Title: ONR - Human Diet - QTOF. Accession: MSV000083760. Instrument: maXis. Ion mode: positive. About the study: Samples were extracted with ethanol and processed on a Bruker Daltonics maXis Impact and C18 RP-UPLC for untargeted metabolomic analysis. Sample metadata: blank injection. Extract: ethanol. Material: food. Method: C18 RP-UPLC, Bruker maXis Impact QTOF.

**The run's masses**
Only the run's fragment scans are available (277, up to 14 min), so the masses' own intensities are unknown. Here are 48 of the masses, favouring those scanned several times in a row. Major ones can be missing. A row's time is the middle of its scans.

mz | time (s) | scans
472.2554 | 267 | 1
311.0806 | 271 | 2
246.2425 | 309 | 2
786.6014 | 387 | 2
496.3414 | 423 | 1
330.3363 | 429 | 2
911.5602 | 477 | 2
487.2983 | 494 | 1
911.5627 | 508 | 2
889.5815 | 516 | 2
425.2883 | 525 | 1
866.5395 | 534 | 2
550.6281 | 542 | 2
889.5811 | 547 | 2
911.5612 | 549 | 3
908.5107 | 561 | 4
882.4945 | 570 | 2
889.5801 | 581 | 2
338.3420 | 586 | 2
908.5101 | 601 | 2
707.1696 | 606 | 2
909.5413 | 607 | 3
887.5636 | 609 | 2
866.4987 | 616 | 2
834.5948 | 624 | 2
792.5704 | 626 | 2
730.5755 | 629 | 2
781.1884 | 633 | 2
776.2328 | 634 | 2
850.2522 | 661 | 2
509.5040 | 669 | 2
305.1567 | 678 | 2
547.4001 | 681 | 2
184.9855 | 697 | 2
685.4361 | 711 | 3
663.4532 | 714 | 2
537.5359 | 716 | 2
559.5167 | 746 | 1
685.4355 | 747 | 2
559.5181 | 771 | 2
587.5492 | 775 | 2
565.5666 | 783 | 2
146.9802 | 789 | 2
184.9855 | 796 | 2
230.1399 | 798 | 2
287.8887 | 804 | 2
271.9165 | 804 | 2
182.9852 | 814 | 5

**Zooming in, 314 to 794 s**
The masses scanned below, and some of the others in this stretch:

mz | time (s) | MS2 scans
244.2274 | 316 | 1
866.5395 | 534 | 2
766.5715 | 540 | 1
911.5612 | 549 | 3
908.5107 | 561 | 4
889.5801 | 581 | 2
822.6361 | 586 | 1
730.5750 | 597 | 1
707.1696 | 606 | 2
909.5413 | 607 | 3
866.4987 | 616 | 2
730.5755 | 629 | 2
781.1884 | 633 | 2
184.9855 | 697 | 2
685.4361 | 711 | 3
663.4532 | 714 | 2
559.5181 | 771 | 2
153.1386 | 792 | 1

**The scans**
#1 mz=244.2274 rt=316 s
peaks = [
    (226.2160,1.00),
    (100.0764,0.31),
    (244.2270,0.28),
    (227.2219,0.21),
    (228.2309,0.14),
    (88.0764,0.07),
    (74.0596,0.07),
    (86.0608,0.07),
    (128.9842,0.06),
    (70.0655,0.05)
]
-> C14H30NO2+; most likely C14H29NO2 as [M+H]+. No structure assigned. (p = 0.93).
Assigned peaks: 70.0655 C4H8N+ (loss of C10H22O2); 74.0596 C3H8NO+ (loss of C11H22O); 86.0608 C4H8NO+ (loss of C10H22O); 88.0764 C4H10NO+ (loss of C10H20O); 100.0764 C5H10NO+ (loss of C9H20O); 226.2160 C14H28NO+ (loss of H2O); 244.2270 C14H30NO2+ (precursor)

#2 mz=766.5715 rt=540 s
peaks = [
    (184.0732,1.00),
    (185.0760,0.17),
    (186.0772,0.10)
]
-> Lipid: PC O-36:5 (C44H80NO7P, [M+H]+).
Assigned peaks: 184.0732 C5H15NO4P+

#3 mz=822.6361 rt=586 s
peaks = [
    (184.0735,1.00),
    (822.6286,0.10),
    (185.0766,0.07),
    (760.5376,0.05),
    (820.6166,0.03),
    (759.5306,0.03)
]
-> Level 3: PC O-40:5 | C48H88NO7P | [M+H]+. Only the total of carbons and double bonds is known.
Assigned peaks: 184.0735 C5H15NO4P+; 822.6286 C48H89NO7P+ (precursor)

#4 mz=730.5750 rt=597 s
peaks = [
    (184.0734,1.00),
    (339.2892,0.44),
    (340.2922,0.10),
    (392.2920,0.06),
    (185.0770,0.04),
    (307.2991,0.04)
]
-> The ion is C41H81NO7P+. (p = 1.00).
Assigned peaks: 184.0734 C5H15NO4P+; 339.2892 C21H39O3+; 392.2920 C20H43NO4P+

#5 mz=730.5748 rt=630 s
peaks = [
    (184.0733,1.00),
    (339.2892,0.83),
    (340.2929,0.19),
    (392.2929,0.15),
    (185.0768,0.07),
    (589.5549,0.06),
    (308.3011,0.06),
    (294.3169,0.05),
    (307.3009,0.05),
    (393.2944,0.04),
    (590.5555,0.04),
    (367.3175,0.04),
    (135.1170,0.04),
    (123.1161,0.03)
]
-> The ion is C41H81NO7P+. (p = 0.99).
Assigned peaks: 184.0733 C5H15NO4P+; 294.3169 C20H40N+; 307.3009 C21H39O+; 339.2892 C21H39O3+; 392.2929 C20H43NO4P+; 589.5549 C39H73O3+ (loss of C2H8NO4P)

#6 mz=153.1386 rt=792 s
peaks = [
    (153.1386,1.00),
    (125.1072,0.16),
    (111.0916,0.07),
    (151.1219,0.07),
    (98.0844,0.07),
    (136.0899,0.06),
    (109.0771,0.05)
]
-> The ion is C9H17N2+. (p = 0.99). Class: Azepanes.
Assigned peaks: 109.0771 C6H9N2+ (loss of C3H8); 111.0916 C6H11N2+ (loss of C3H6); 125.1072 C7H13N2+ (loss of C2H4); 153.1386 C9H17N2+ (precursor)

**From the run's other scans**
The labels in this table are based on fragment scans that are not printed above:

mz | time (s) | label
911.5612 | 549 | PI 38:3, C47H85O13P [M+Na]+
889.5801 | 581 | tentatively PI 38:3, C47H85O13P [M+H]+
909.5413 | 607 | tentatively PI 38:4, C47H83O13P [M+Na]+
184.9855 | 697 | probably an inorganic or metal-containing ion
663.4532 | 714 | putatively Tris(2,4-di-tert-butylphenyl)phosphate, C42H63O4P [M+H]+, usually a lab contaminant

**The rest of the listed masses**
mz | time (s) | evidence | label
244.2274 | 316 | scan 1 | probably C14H29NO2 [M+H]+
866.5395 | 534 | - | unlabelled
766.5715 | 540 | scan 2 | PC O-36:5, C44H80NO7P [M+H]+
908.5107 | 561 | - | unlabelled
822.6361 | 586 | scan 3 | PC O-40:5, C48H88NO7P [M+H]+
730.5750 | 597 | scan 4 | C41H81NO7P+
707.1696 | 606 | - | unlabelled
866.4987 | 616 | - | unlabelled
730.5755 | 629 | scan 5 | C41H81NO7P+
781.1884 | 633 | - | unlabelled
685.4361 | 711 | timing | probably [M+Na]+ of the molecule that gives 663.4532 (putatively Tris(2,4-di-tert-butylphenyl)phosphate), usually a lab contaminant
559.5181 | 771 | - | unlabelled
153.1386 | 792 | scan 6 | C9H17N2+

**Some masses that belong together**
- At 714 s, 2 masses probably come from one molecule, putatively Tris(2,4-di-tert-butylphenyl)phosphate (C42H63O4P), usually a lab contaminant: 663.4532 [M+H]+ and 685.4361 [M+Na]+.